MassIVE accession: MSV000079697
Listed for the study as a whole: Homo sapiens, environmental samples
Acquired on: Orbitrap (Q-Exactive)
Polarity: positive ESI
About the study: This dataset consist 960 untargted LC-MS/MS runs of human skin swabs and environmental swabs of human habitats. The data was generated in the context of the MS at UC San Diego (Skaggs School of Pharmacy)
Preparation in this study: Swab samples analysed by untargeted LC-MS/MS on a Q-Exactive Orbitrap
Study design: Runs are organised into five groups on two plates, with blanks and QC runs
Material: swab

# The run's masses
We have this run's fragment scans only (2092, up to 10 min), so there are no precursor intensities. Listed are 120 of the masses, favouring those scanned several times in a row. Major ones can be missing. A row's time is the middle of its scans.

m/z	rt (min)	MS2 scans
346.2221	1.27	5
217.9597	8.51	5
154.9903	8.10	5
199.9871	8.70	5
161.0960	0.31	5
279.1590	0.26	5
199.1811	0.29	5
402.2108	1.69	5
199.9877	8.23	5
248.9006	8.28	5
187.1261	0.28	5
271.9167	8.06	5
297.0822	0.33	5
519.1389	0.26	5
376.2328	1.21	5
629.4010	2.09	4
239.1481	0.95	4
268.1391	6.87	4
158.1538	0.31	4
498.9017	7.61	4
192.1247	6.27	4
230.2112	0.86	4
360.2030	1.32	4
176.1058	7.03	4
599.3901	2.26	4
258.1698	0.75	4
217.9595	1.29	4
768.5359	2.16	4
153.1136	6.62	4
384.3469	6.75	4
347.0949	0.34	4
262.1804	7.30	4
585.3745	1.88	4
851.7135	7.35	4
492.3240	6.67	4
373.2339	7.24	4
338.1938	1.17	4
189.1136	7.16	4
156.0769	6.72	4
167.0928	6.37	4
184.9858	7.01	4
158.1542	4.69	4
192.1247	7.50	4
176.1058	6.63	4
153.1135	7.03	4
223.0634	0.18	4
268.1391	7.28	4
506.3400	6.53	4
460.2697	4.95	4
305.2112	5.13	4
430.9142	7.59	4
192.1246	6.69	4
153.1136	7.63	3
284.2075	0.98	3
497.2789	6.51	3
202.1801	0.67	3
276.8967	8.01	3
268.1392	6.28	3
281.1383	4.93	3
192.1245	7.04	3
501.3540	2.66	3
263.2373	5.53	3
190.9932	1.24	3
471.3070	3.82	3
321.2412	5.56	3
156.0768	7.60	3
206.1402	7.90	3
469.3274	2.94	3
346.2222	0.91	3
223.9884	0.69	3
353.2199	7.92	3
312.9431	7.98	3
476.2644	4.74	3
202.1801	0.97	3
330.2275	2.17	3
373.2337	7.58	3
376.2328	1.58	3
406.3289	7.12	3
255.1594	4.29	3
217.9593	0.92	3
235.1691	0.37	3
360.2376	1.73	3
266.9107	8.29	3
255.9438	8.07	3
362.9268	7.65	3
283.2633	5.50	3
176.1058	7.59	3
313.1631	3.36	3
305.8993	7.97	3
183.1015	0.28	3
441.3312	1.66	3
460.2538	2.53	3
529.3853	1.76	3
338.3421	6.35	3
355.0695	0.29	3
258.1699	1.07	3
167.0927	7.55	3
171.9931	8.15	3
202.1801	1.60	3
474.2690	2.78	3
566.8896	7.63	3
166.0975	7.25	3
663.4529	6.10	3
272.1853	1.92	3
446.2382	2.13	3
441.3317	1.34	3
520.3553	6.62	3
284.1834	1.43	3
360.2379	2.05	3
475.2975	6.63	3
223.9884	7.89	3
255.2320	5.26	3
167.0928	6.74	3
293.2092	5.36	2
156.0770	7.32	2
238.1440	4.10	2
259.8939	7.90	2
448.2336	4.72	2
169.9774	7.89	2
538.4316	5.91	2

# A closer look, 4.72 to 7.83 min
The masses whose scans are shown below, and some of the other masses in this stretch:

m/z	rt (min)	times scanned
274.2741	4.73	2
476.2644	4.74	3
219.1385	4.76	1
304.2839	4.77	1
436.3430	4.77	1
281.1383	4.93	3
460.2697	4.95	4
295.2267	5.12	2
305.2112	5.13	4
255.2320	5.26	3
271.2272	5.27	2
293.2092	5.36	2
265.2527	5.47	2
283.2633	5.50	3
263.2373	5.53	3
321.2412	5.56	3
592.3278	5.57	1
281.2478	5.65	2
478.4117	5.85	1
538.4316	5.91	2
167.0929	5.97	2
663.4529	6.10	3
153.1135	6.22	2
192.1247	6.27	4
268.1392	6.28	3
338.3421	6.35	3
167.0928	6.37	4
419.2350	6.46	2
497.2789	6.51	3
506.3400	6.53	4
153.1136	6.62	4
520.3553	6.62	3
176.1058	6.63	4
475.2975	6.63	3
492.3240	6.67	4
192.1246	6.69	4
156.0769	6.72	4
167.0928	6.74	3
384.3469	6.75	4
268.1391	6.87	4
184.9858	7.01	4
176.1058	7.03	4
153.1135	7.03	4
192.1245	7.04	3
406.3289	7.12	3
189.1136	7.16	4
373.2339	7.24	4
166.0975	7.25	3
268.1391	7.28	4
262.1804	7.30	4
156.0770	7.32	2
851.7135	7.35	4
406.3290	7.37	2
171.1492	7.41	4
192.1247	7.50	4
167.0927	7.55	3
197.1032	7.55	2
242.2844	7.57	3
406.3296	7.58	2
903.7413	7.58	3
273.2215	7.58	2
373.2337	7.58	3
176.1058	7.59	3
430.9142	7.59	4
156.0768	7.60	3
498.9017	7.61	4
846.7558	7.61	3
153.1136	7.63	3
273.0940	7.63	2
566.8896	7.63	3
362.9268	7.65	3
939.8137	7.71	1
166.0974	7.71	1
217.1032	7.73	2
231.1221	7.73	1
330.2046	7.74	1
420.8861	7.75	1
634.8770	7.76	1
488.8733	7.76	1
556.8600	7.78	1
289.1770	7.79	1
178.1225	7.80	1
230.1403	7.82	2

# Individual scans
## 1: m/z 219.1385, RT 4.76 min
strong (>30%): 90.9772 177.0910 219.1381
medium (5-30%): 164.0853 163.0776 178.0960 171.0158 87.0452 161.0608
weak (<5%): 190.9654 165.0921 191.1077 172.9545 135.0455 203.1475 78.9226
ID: Tentative composition C14H19O2+. This spectrum alone may not be enough to confirm it.

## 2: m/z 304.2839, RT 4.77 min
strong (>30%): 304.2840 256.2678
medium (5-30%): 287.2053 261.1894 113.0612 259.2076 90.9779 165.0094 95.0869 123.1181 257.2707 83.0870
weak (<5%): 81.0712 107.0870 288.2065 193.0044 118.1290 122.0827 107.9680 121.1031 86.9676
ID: Ion formula C17H38NO3+; adduct and structure open. A better scan would help confirm this.

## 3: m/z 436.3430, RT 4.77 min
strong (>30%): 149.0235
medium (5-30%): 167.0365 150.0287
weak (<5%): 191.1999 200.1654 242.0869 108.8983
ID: Likely formula C26H42O4 ([M+NH4]+, ion C26H46NO4+). Confidence 0.83. Likely class: Benzene and substituted derivatives.
Annotated peaks: 149.0235 = C8H5O3+
Possible structures for C26H42O4 [M+NH4]+ (probability): Dinonyl phthalate, CCCCCCCCCOC(=O)c1ccccc1C(=O)OCCCCCCCCC 10% | dinonan-2-yl benzene-1,3-dicarboxylate, CCCCCCCC(C)OC(=O)c1cccc(C(=O)OC(C)CCCCCCC)c1 3% | Di(2,6-dimethyl-4-heptyl) phthalate, CC(C)CC(CC(C)C)OC(=O)c1ccccc1C(=O)OC(CC(C)C)CC(C)C 3% | other 84%

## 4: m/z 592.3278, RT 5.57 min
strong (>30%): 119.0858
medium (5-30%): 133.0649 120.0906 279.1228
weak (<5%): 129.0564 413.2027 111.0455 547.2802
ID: By mass alone: 133.0649 C9H9O+, 119.0858 C9H11+.

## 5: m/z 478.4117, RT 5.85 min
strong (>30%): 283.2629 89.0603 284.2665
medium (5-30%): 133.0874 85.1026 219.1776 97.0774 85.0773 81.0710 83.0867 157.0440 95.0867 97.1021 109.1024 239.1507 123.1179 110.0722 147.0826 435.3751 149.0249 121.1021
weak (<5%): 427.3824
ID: By mass alone: 121.1021 C9H13+, 110.0722 C5H8N3+, 89.0603 C4H9O2+.

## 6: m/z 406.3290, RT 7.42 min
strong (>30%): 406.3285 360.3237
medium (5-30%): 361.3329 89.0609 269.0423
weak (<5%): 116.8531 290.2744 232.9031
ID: Ion formula C23H45NNaO3+; adduct and structure open. A better scan would help confirm this.

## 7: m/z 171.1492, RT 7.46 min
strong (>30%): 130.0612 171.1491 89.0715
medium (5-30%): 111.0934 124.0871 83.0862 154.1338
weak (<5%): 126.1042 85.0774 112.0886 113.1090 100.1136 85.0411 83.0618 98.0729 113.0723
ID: Tentative composition C9H19N2O+. A better scan would help confirm this. Some main peaks are unassigned, so the spectrum may be mixed.

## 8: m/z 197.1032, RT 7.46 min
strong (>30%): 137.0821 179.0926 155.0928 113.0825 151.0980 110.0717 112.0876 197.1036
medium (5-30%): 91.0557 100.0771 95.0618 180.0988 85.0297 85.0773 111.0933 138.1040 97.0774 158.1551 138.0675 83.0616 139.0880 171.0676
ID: Likely formula C8H12N4O2 ([M+H]+, ion C8H13N4O2+). Confidence 0.88.
Annotated peaks: 83.0616 = C4H7N2+ loss of C4H6N2O2 | 85.0297 = C4H5O2+ loss of C4H8N4 | 85.0773 = C4H9N2+ loss of C4H4N2O2 | 97.0774 = C5H9N2+ loss of C3H4N2O2 | 100.0771 = C5H10NO+ loss of C3H3N3O | 110.0717 = C5H8N3+ loss of C3H5NO2 | 112.0876 = C5H10N3+ loss of C3H3NO2 | 113.0825 = C4H9N4+ loss of C4H4O2 | 137.0821 = C6H9N4+ loss of C2H4O2 | 138.0675 = C6H8N3O+ loss of C2H5NO | 138.1040 = C7H12N3+ loss of CHNO2 | 151.0980 = C7H11N4+ loss of CH2O2 | 155.0928 = C6H11N4O+ loss of C2H2O | 179.0926 = C8H11N4O+ loss of H2O | 197.1036 = precursor

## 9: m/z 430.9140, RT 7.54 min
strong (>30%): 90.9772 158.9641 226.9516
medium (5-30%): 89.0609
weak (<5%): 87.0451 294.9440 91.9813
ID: Likely salt cluster ion. Confidence 0.84.

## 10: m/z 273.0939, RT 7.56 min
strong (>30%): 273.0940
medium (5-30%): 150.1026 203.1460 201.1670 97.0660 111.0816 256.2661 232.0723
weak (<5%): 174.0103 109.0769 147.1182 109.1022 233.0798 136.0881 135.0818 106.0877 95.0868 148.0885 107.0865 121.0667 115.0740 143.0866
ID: By mass alone: 143.0866 C11H11+, 107.0865 C8H11+.

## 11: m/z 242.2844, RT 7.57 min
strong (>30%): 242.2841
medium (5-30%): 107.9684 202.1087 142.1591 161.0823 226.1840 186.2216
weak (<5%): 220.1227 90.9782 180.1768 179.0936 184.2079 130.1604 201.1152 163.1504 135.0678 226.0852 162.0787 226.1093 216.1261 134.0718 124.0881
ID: Ion formula C16H36N+; adduct and structure open.

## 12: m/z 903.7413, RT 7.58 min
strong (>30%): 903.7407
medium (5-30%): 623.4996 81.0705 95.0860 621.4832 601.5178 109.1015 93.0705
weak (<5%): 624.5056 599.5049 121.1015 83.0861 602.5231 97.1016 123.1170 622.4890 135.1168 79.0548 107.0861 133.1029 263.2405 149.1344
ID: Ion formula C57H100NaO6+; adduct and structure open. Confidence 0.98. Likely class: Glycerolipids.
Annotated peaks: 79.0548 = C6H7+ | 81.0705 = C6H9+ | 83.0861 = C6H11+ | 93.0705 = C7H9+ | 95.0860 = C7H11+ | 97.1016 = C7H13+ | 107.0861 = C8H11+ | 109.1015 = C8H13+ | 121.1015 = C9H13+ | 135.1168 = C10H15+ | 601.5178 = C37H70NaO4+ | 903.7407 = precursor

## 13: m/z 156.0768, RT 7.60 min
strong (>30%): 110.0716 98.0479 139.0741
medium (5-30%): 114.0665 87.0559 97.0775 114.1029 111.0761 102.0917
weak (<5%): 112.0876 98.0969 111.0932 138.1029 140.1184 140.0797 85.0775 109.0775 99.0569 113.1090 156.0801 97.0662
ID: Likely formula C6H9N3O2 ([M+H]+, ion C6H10N3O2+). Confidence 0.80.
Annotated peaks: 87.0559 = C3H7N2O+ loss of C3H3NO | 110.0716 = C5H8N3+ loss of CH2O2 | 112.0876 = C5H10N3+ loss of CO2 | 114.0665 = C4H8N3O+ loss of C2H2O | 139.0741 = C6H9N3O+•

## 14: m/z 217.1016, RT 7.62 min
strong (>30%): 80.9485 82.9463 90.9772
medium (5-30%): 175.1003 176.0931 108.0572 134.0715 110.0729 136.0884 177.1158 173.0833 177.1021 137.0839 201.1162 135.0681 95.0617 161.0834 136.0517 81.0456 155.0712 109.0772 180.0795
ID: No annotation.

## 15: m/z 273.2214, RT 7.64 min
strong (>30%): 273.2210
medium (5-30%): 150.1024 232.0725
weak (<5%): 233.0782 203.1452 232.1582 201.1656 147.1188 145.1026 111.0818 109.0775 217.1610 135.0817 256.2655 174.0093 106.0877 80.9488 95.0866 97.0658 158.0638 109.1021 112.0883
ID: Tentative composition C19H29O+. This spectrum alone may not be enough to confirm it.

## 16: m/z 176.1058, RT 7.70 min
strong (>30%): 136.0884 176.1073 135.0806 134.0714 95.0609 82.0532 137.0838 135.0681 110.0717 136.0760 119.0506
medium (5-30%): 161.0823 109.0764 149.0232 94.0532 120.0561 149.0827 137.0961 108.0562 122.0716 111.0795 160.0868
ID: By mass alone: 161.0823 C8H9N4+, 149.0827 C7H9N4+, 136.0760 C8H10NO+, 135.0806 C9H11O+, 134.0714 C7H8N3+, 122.0716 C6H8N3+, 110.0717 C5H8N3+, 109.0764 C6H9N2+, 108.0562 C5H6N3+.

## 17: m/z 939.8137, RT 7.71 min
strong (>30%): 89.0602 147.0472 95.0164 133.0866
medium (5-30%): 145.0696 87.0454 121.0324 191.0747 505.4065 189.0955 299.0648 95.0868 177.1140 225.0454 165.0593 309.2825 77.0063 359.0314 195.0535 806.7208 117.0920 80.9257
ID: Ion formula C59H107N2O6+; adduct and structure open. Another ion of the same compound would help confirm this.

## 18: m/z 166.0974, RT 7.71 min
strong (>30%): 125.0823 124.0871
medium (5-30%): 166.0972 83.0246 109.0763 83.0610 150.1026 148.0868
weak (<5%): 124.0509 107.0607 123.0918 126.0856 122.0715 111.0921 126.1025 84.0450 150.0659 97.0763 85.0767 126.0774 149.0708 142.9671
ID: Ion formula C8H12N3O+; adduct and structure open. A better scan would help confirm this.

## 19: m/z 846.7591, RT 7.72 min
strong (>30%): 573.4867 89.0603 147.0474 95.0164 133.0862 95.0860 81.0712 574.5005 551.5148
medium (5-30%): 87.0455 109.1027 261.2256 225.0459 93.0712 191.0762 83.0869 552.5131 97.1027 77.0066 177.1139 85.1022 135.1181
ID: By mass alone: 133.0862 C6H13O3+, 95.0860 C7H11+, 89.0603 C4H9O2+.

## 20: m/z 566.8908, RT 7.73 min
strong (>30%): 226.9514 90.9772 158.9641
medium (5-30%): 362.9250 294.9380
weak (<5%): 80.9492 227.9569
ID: Likely salt cluster ion. Confidence 0.80.

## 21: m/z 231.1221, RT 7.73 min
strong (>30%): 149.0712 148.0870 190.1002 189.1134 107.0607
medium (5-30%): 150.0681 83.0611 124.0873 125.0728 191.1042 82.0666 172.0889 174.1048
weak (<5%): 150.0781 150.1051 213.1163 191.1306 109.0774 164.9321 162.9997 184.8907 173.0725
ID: By mass alone: 148.0870 C8H10N3+, 124.0873 C6H10N3+, 107.0607 C6H7N2+, 83.0611 C4H7N2+.

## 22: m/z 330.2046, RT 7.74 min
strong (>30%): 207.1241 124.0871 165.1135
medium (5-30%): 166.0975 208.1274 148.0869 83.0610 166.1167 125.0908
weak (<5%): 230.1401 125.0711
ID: By mass alone: 124.0871 C6H10N3+, 83.0610 C4H7N2+.

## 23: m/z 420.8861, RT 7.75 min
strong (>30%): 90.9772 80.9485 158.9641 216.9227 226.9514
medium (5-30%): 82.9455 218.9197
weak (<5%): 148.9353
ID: Likely inorganic or metal-containing ion. Confidence 0.80.

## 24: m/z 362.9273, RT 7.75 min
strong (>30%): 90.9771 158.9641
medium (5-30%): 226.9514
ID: Likely salt cluster ion. Confidence 0.94.

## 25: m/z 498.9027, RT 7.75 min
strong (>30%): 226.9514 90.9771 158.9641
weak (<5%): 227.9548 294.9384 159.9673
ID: Likely salt cluster ion. Confidence 0.96.

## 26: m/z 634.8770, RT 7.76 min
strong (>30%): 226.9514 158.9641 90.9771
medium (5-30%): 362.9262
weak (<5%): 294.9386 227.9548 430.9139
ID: Likely salt cluster ion. Confidence 0.80.

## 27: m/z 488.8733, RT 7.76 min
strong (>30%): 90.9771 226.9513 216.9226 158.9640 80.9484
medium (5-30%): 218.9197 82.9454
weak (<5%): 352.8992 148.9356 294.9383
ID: Likely inorganic or metal-containing ion. Confidence 0.80.

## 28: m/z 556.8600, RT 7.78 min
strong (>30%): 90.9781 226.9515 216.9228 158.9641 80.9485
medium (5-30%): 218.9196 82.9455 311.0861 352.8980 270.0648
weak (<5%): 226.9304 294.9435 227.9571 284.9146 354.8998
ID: Likely inorganic or metal-containing ion. Confidence 0.80.

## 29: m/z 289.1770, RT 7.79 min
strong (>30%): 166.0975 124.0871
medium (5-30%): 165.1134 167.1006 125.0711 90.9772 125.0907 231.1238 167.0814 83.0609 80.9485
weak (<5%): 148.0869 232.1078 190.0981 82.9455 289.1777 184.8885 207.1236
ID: Tentative composition C14H21N6O+. Another ion of the same compound would help confirm this. Confidence 0.65.
Annotated peaks: 83.0609 = C4H7N2+ | 124.0871 = C6H10N3+ loss of C8H11N3O | 125.0711 = C6H9N2O+ loss of C8H12N4 | 148.0869 = C8H10N3+ loss of C6H11N3O | 165.1134 = C8H13N4+ loss of C6H8N2O | 166.0975 = C8H12N3O+ loss of C6H9N3 | 190.0981 = C10H12N3O+ loss of C4H9N3 | 289.1777 = precursor

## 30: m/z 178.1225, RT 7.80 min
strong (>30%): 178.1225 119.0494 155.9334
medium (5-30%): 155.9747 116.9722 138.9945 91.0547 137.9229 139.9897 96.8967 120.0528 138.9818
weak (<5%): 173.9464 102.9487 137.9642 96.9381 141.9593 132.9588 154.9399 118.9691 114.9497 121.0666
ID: Tentative composition C11H16NO+.

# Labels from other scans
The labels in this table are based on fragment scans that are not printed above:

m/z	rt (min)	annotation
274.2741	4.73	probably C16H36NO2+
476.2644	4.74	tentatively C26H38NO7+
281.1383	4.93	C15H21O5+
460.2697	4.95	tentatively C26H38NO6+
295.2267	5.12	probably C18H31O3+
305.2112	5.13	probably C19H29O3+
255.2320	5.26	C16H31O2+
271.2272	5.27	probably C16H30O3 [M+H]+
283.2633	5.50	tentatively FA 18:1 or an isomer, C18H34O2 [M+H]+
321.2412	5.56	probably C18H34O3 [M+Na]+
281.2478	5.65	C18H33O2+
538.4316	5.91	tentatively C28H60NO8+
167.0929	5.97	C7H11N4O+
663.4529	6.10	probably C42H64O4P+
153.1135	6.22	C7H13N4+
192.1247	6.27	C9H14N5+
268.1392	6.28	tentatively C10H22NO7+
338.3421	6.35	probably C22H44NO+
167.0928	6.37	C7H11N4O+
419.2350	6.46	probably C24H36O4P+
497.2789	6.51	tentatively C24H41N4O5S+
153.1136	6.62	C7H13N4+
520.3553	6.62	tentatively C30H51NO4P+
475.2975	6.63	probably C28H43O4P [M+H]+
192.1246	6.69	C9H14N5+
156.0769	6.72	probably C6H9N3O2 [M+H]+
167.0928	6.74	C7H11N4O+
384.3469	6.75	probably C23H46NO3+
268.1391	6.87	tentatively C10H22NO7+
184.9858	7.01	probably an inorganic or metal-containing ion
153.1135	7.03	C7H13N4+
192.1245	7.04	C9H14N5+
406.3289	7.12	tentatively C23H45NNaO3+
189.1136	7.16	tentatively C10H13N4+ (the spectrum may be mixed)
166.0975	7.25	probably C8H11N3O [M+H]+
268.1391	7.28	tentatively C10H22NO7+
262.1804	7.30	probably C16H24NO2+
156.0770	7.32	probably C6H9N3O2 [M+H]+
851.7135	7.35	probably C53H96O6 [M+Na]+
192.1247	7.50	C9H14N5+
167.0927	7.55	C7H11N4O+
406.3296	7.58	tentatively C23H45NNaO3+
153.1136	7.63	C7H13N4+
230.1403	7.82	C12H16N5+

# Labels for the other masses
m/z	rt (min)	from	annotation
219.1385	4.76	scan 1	tentatively C14H19O2+
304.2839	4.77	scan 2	probably C17H38NO3+
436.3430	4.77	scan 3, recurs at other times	probably C26H42O4 [M+NH4]+ (perhaps background, or a peak's tail)
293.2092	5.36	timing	probably [M+Na]+ of the molecule that gives 271.2272 (C16H30O3)
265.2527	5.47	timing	probably [M+H-H2O]+ of the molecule that gives 283.2633 (tentatively FA 18:1 or an isomer)
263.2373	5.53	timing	probably [M+H-2H2O]+ of the molecule that gives 321.2412 (C18H34O3)
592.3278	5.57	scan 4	not assigned
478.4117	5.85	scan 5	not assigned
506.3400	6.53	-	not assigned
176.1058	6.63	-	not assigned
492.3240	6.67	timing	probably [M+NH4]+ of the molecule that gives 475.2975 (C28H43O4P)
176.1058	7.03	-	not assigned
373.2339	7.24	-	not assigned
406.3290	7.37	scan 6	probably C23H45NNaO3+
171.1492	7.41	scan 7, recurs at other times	tentatively C9H19N2O+ (the spectrum may be mixed) (perhaps background, or a peak's tail)
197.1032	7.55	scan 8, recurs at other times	probably C8H12N4O2 [M+H]+ (perhaps background, or a peak's tail)
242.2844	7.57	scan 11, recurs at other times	probably C16H36N+ (perhaps background, or a peak's tail)
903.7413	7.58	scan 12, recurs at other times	C57H100NaO6+ (perhaps background, or a peak's tail)
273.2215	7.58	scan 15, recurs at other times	tentatively C19H29O+ (perhaps background, or a peak's tail)
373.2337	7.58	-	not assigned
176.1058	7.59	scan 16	not assigned
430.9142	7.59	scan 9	probably a salt cluster ion
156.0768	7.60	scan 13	probably C6H9N3O2 [M+H]+
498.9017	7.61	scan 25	probably a salt cluster ion
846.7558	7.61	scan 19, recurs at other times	not assigned (perhaps background, or a peak's tail)
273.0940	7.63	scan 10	not assigned
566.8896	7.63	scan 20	probably a salt cluster ion
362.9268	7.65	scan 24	probably a salt cluster ion
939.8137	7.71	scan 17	probably C59H107N2O6+
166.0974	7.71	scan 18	probably C8H12N3O+
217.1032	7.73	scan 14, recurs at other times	not assigned (perhaps background, or a peak's tail)
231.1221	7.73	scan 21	not assigned
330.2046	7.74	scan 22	not assigned
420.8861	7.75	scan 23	probably an inorganic or metal-containing ion
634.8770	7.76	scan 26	probably a salt cluster ion
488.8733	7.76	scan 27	probably an inorganic or metal-containing ion
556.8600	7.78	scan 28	probably an inorganic or metal-containing ion
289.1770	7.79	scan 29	tentatively C14H21N6O+
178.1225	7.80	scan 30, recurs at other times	tentatively C11H16NO+ (perhaps background, or a peak's tail)

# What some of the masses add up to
- At 5.27 min, 2 masses probably come from one molecule, C16H30O3: 271.2272 [M+H]+ and 293.2092 [M+Na]+.
- At 5.50 min, 2 masses probably come from one molecule, tentatively FA 18:1 or an isomer (C18H34O2): 283.2633 [M+H]+ and 265.2527 [M+H-H2O]+.
- At 5.56 min, 2 masses probably come from one molecule, C18H34O3: 321.2412 [M+Na]+ and 263.2373 [M+H-2H2O]+.
- At 6.63 min, 2 masses probably come from one molecule, C28H43O4P: 475.2975 [M+H]+ and 492.3240 [M+NH4]+.